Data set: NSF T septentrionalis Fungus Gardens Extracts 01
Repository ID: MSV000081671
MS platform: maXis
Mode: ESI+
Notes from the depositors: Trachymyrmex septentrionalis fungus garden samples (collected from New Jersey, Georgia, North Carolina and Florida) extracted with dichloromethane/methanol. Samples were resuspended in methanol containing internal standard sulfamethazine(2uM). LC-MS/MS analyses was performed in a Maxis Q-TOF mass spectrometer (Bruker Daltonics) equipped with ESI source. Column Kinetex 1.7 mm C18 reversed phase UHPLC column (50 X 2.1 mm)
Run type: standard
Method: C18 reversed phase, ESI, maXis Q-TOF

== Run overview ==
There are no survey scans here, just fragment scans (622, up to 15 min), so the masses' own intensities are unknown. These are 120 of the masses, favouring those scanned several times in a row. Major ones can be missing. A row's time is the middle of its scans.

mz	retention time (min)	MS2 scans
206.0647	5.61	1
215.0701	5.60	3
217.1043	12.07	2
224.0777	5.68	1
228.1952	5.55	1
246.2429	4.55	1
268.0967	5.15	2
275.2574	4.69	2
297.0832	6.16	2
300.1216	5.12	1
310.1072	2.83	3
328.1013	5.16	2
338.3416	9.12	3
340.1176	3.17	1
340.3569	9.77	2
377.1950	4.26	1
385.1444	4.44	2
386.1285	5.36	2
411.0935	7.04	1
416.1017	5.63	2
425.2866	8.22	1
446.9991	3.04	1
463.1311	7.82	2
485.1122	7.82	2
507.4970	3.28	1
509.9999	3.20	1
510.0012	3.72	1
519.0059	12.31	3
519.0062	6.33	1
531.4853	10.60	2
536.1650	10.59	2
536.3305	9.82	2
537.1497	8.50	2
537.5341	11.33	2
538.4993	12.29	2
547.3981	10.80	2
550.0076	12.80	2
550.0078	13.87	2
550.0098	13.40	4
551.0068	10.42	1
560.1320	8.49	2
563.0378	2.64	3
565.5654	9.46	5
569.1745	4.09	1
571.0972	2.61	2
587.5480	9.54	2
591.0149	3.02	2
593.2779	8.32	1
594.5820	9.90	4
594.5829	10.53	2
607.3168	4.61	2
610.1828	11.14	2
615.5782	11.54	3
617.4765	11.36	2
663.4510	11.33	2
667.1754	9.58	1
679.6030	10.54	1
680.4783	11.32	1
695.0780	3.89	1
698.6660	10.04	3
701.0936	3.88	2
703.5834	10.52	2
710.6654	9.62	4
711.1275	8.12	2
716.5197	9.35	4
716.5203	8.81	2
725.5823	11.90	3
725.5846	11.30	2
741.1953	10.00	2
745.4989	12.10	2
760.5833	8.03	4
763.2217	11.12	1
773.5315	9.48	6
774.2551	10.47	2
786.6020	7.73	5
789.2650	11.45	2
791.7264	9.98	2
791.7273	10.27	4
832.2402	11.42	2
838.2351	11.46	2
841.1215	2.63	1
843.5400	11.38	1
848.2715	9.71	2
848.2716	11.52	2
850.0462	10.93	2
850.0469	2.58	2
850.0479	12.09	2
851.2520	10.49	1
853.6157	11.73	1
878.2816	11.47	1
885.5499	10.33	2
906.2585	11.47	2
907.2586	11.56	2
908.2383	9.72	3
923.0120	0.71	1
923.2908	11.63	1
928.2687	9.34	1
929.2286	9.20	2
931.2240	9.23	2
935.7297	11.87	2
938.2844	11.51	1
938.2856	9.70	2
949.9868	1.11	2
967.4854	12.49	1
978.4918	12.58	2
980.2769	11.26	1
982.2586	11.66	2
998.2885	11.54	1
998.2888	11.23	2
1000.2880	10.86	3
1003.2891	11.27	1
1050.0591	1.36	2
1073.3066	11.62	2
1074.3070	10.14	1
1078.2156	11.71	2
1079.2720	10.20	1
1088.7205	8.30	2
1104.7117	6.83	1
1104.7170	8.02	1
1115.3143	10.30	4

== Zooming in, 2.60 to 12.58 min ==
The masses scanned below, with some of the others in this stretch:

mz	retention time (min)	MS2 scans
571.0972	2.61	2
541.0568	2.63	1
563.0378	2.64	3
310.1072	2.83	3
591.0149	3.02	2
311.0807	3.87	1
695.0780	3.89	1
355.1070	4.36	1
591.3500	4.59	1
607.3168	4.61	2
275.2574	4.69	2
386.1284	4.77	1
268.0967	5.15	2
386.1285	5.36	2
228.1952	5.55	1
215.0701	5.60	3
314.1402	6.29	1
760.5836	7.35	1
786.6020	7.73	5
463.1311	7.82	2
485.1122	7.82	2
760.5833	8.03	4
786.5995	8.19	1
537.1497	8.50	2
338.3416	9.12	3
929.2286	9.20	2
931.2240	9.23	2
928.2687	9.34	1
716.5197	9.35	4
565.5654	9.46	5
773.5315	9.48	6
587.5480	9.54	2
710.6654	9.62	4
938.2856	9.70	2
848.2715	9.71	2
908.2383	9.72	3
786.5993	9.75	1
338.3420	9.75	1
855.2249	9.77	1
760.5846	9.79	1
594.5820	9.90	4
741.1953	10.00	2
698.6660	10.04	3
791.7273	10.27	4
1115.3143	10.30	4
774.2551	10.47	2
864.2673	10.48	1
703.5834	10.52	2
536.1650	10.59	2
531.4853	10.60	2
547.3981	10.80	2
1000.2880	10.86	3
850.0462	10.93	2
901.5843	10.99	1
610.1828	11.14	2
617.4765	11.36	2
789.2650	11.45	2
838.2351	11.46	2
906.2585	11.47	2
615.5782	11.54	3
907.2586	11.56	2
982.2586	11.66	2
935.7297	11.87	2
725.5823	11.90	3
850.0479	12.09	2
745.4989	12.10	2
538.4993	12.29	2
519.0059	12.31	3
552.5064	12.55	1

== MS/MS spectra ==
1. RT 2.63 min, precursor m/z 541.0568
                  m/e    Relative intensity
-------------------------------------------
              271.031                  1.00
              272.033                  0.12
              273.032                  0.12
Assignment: The ion at 271.031 would be the monomer if this is a proton-bound dimer. Candidate ion formulas, none certain: C20H17N2O16+, score 0.20.

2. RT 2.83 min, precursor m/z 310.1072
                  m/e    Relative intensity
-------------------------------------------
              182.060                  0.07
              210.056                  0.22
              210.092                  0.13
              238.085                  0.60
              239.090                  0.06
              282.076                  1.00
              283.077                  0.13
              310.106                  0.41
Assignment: Best ion formula, uncertain: C18H16NO4+.
Annotated peaks:
  182.060 C12H8NO+
  210.092 C14H12NO+
  238.085 C15H12NO2+ (loss of C3H4O2)
  282.076 C16H12NO4+ (loss of C2H4)
  310.106 precursor

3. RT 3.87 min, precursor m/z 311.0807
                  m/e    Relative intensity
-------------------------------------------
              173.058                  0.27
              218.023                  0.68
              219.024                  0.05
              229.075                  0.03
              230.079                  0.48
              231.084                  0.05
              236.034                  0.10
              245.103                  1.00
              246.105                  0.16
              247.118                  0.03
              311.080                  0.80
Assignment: Tentatively Sulfadimethoxine, COc1cc(NS(=O)(=O)c2ccc(N)cc2)nc(OC)n1 (C12H14N4O4S, [M+H]+). Likely class: Benzene and substituted derivatives.
Chance of each structure for C12H14N4O4S [M+H]+:
  Sulfadimethoxine, COc1cc(NS(=O)(=O)c2ccc(N)cc2)nc(OC)n1 (0.58)
  sulphamoprine, COc1cc(OC)nc(NS(=O)(=O)c2ccc(N)cc2)n1 (0.16)
  Sulfadoxine, COc1ncnc(NS(=O)(=O)c2ccc(N)cc2)c1OC (0.14)
  something else (0.12)
Annotated peaks:
  173.058 C9H7N3O+•
  218.023 C6H8N3O4S+ (loss of C6H7N)
  230.079 C11H10N4O2+•
  245.103 C12H13N4O2+ (loss of H2O2S)
  311.080 precursor

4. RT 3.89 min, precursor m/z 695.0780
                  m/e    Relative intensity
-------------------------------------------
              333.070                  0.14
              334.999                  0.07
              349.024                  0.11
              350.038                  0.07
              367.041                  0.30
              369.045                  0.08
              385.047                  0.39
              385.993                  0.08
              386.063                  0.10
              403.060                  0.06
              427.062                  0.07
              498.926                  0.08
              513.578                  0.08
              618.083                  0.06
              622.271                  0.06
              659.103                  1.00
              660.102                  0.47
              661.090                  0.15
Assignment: Precursor loses H2S to 661.090, HCl to 659.103.

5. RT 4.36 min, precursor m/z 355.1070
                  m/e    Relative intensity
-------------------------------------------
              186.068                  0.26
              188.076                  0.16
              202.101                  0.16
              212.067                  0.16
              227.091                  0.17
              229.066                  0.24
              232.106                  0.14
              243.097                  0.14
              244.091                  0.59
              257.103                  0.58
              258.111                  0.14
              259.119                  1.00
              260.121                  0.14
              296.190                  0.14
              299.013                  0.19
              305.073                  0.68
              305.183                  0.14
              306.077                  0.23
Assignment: Likely formula C14H18N4O5S ([M+H]+, ion C14H19N4O5S+). This scan alone may not settle the call.
Annotated peaks:
  186.068 C12H10O2+•
  202.101 C8H16N3OS+
  212.067 C8H10N3O4+
  227.091 C11H15O5+
  229.066 C12H11N3S+•
  243.097 C10H15N2O5+
  257.103 C13H13N4O2+
  258.111 C13H14N4O2+•
  259.119 C13H15N4O2+ (loss of CH4O3S)

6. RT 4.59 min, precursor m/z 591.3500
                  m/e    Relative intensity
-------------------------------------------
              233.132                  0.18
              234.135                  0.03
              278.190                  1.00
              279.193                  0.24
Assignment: Unknown.

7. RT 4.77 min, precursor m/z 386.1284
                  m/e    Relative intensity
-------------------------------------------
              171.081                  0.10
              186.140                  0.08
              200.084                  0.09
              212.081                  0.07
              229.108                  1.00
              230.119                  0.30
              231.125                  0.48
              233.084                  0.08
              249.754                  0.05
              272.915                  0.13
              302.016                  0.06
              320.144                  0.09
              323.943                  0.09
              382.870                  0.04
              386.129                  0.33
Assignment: Likely formula C18H19N5O3S ([M+H]+, ion C18H20N5O3S+).
Chance of each structure for C18H19N5O3S [M+H]+:
  Nc1ccc(S(=O)(=O)Nc2nc3ccccc3nc2N2CCOCC2)cc1 (0.15)
  something else (0.85)
Annotated peaks:
  171.081 C12H11O+
  229.108 C12H13N4O+
  233.084 C11H13N4S+
  386.129 precursor

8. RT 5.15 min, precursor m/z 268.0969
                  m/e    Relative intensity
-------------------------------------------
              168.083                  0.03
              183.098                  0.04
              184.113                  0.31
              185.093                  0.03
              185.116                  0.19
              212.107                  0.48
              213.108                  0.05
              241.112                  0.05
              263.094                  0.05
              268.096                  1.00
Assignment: Composition C16H14NO3+; not identified further. Likely class: Coumarins and derivatives. This scan alone may not settle the call.
Annotated peaks:
  184.113 C13H14N+ (loss of C3O3)
  212.107 C14H14NO+ (loss of C2O2)
  268.096 precursor

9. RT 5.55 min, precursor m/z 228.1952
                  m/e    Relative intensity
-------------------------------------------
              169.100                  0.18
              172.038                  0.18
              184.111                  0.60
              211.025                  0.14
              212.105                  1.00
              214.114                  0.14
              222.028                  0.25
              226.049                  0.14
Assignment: Best ion formula, uncertain: C13H26NO2+. Some main peaks are unassigned, so the spectrum may be mixed.

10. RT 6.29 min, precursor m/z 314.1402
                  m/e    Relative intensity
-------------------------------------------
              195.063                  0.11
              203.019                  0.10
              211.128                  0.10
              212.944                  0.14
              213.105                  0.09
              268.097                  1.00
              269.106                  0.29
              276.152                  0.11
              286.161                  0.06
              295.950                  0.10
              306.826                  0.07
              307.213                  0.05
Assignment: Best ion formula, uncertain: C18H20NO4+. This scan alone may not settle the call.
Chance of each structure for C18H19NO4 [M+H]+:
  Coumarin 314, CCOC(=O)c1cc2cc3c4c(c2oc1=O)CCCN4CCC3 (0.43)
  something else (0.57)
Annotated peaks:
  268.097 C16H14NO3+ (loss of C2H6O)

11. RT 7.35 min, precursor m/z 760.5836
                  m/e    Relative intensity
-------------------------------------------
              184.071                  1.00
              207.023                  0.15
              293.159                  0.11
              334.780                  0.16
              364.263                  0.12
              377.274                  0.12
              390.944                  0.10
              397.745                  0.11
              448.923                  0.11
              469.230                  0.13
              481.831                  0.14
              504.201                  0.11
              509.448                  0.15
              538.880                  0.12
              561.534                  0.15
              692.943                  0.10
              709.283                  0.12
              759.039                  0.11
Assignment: Composition C42H83NO8P+; not identified further.

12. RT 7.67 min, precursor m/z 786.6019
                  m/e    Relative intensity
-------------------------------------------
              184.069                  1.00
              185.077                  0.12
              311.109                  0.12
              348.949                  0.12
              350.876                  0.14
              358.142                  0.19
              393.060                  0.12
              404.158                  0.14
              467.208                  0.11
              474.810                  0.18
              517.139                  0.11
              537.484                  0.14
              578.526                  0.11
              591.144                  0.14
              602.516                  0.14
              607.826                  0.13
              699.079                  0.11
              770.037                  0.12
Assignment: Best ion formula, uncertain: C44H85NO8P+. Some main peaks are unassigned, so the spectrum may be mixed.

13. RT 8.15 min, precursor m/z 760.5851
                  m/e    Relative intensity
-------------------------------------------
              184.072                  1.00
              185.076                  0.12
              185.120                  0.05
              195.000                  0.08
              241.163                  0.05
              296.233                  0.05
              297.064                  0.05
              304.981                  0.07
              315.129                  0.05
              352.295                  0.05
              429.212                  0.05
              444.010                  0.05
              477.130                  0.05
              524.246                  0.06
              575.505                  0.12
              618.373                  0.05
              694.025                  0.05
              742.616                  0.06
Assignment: [M+H]+ of PC 34:1, C42H82NO8P (rule-based lipid annotation).
Annotated peaks:
  575.505 C37H67O4+

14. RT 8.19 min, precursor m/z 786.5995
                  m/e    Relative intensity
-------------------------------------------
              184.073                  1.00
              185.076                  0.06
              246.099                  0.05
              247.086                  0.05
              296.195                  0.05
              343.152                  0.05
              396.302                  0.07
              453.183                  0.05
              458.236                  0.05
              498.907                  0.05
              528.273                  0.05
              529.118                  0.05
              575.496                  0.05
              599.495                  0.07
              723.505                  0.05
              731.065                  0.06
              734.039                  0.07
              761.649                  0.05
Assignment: phosphatidylcholine; PC 36:2; C44H84NO8P; [M+H]+. Only the total of carbons and double bonds is known.
Annotated peaks:
  184.073 C5H15NO4P+
  343.152 C13H28O8P+

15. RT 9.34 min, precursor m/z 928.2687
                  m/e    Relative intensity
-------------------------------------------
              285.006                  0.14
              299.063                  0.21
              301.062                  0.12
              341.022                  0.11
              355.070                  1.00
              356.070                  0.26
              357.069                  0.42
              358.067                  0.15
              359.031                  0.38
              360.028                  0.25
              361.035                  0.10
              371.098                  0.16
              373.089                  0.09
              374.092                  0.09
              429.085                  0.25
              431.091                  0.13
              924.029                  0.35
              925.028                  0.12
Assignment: Likely siloxane background ion. This scan alone may not settle the call.

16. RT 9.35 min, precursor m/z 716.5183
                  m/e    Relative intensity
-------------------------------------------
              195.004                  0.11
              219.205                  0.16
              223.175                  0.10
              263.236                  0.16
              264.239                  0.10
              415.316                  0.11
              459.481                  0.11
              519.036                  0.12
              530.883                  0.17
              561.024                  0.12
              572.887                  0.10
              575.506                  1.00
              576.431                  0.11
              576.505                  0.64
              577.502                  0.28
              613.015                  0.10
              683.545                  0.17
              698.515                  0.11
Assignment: phosphatidylethanolamine; PE 34:2; C39H74NO8P; [M+H]+.
Annotated peaks:
  195.004 C5H8O6P+
  263.236 C18H31O+
  698.515 C39H73NO7P+ (loss of H2O)

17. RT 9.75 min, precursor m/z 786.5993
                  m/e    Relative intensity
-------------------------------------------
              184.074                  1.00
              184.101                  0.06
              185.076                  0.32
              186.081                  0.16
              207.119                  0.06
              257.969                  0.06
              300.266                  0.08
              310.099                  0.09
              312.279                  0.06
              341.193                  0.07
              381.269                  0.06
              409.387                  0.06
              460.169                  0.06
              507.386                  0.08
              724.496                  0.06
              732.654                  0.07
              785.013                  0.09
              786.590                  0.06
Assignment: [M+H]+ of PC 36:2, C44H84NO8P (rule-based lipid annotation). Sum composition; the individual chains are not resolved.
Annotated peaks:
  184.074 C5H15NO4P+

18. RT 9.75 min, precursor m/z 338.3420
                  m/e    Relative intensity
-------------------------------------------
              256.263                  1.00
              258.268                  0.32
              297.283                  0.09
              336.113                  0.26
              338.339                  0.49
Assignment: Composition C22H44NO+; not identified further.
Annotated peaks:
  256.263 C16H34NO+ (loss of C6H10)
  338.339 precursor

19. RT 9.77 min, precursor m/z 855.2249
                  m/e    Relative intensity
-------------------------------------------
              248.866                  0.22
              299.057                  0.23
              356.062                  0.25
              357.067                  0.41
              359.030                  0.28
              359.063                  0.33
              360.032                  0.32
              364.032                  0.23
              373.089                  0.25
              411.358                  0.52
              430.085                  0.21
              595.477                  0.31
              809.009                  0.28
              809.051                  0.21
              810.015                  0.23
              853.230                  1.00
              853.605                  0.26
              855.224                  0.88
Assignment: Likely siloxane background ion. This scan alone may not settle the call.

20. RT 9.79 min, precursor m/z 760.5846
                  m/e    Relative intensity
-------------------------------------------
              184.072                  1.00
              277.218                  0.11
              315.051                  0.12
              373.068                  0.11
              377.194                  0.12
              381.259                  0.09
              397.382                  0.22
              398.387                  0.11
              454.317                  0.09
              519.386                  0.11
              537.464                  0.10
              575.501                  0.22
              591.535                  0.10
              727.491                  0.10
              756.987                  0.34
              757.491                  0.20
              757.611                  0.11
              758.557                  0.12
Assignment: [M+H]+ of PC 34:1, C42H82NO8P (rule-based lipid annotation).
Annotated peaks:
  381.259 C29H33+
  397.382 C29H49+
  537.464 C30H66O5P+
  575.501 C37H67O4+
  591.535 C38H71O4+

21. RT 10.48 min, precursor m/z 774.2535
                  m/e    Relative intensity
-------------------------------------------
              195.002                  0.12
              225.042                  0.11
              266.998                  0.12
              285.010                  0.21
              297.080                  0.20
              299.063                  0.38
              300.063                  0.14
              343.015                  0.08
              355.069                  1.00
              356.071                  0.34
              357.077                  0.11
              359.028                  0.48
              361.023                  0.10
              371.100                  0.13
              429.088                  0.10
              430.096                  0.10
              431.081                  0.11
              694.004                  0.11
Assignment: Likely siloxane background ion.

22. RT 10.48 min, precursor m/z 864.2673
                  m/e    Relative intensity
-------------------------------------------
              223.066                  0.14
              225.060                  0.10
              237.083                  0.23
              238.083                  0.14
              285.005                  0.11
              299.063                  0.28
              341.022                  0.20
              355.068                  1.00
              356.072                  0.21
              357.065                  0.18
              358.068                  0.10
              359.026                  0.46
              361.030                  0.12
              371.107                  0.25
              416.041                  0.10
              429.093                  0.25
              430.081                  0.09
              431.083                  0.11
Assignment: Likely siloxane background ion.

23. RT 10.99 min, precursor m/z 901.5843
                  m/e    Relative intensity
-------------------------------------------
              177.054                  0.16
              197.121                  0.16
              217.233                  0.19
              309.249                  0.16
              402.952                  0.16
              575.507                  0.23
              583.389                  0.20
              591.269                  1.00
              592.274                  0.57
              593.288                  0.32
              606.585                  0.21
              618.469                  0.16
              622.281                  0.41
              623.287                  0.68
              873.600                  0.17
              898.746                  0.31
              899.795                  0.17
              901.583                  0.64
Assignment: No confident match or formula.

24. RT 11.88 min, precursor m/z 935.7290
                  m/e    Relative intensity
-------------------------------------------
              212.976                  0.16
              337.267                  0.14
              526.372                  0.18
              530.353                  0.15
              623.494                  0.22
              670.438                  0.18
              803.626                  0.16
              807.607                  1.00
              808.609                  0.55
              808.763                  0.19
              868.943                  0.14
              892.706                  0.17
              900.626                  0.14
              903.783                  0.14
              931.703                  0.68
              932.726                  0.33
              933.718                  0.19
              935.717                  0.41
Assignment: Best ion formula, uncertain: C57H100NaO8+. This spectrum alone may not be enough to confirm it.

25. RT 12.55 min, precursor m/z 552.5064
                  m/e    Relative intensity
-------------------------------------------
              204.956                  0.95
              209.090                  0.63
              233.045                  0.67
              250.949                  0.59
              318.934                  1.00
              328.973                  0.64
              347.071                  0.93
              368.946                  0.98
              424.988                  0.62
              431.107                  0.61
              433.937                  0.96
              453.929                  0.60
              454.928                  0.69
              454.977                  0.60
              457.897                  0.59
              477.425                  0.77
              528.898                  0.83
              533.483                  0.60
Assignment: Likely inorganic or metal-containing ion.

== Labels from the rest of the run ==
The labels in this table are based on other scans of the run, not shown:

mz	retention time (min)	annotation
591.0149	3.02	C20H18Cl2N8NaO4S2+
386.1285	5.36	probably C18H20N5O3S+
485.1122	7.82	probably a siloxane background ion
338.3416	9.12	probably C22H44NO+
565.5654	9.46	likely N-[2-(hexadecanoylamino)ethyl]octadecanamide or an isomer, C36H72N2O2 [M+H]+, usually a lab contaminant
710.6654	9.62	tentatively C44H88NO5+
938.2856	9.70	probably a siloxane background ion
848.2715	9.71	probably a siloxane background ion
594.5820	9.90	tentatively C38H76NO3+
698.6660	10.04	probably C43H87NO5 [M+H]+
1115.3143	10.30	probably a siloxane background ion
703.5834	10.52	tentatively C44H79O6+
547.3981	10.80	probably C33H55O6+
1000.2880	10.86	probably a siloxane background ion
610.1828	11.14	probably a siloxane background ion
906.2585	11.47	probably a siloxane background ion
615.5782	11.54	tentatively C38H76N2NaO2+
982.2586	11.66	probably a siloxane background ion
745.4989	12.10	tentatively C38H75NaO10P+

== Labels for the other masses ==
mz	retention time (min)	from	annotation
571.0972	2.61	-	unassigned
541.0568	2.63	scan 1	unassigned
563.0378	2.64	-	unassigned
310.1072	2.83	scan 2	tentatively C18H16NO4+
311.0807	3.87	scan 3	tentatively Sulfadimethoxine, C12H14N4O4S [M+H]+, often an added standard
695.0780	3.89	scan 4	unassigned
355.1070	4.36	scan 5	probably C14H18N4O5S [M+H]+
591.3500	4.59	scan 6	unassigned
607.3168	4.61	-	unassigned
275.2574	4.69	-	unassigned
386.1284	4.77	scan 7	probably C18H19N5O3S [M+H]+
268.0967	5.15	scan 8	probably C16H14NO3+
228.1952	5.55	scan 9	tentatively C13H26NO2+ (the spectrum may be mixed)
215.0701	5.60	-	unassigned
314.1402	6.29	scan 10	tentatively C18H20NO4+
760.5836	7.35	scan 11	probably C42H83NO8P+
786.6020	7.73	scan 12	tentatively C44H85NO8P+ (the spectrum may be mixed)
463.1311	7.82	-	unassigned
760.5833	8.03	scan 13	PC 34:1, C42H82NO8P [M+H]+
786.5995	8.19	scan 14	PC 36:2, C44H84NO8P [M+H]+
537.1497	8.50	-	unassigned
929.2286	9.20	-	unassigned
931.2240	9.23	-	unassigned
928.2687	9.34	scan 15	probably a siloxane background ion
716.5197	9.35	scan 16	PE 34:2, C39H74NO8P [M+H]+
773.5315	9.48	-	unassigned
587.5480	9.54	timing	probably [M+Na]+ of the molecule that gives 565.5654 (likely N-[2-(hexadecanoylamino)ethyl]octadecanamide or an isomer), usually a lab contaminant
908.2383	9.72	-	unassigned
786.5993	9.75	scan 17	PC 36:2, C44H84NO8P [M+H]+
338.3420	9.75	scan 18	C22H44NO+
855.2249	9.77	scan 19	probably a siloxane background ion
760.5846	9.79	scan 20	PC 34:1, C42H82NO8P [M+H]+
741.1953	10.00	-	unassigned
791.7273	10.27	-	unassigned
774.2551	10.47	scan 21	probably a siloxane background ion
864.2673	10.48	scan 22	probably a siloxane background ion
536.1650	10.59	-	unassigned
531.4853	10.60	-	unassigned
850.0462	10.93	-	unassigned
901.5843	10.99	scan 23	unassigned
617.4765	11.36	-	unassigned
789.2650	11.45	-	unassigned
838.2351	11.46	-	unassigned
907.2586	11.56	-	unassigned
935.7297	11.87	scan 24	tentatively C57H100NaO8+
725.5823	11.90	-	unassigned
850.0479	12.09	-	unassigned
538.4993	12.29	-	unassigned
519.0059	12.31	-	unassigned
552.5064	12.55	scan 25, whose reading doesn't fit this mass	unassigned

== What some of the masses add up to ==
- At 9.46 min, 2 masses probably come from one molecule, likely N-[2-(hexadecanoylamino)ethyl]octadecanamide or an isomer (C36H72N2O2), usually a lab contaminant: 565.5654 [M+H]+ and 587.5480 [M+Na]+.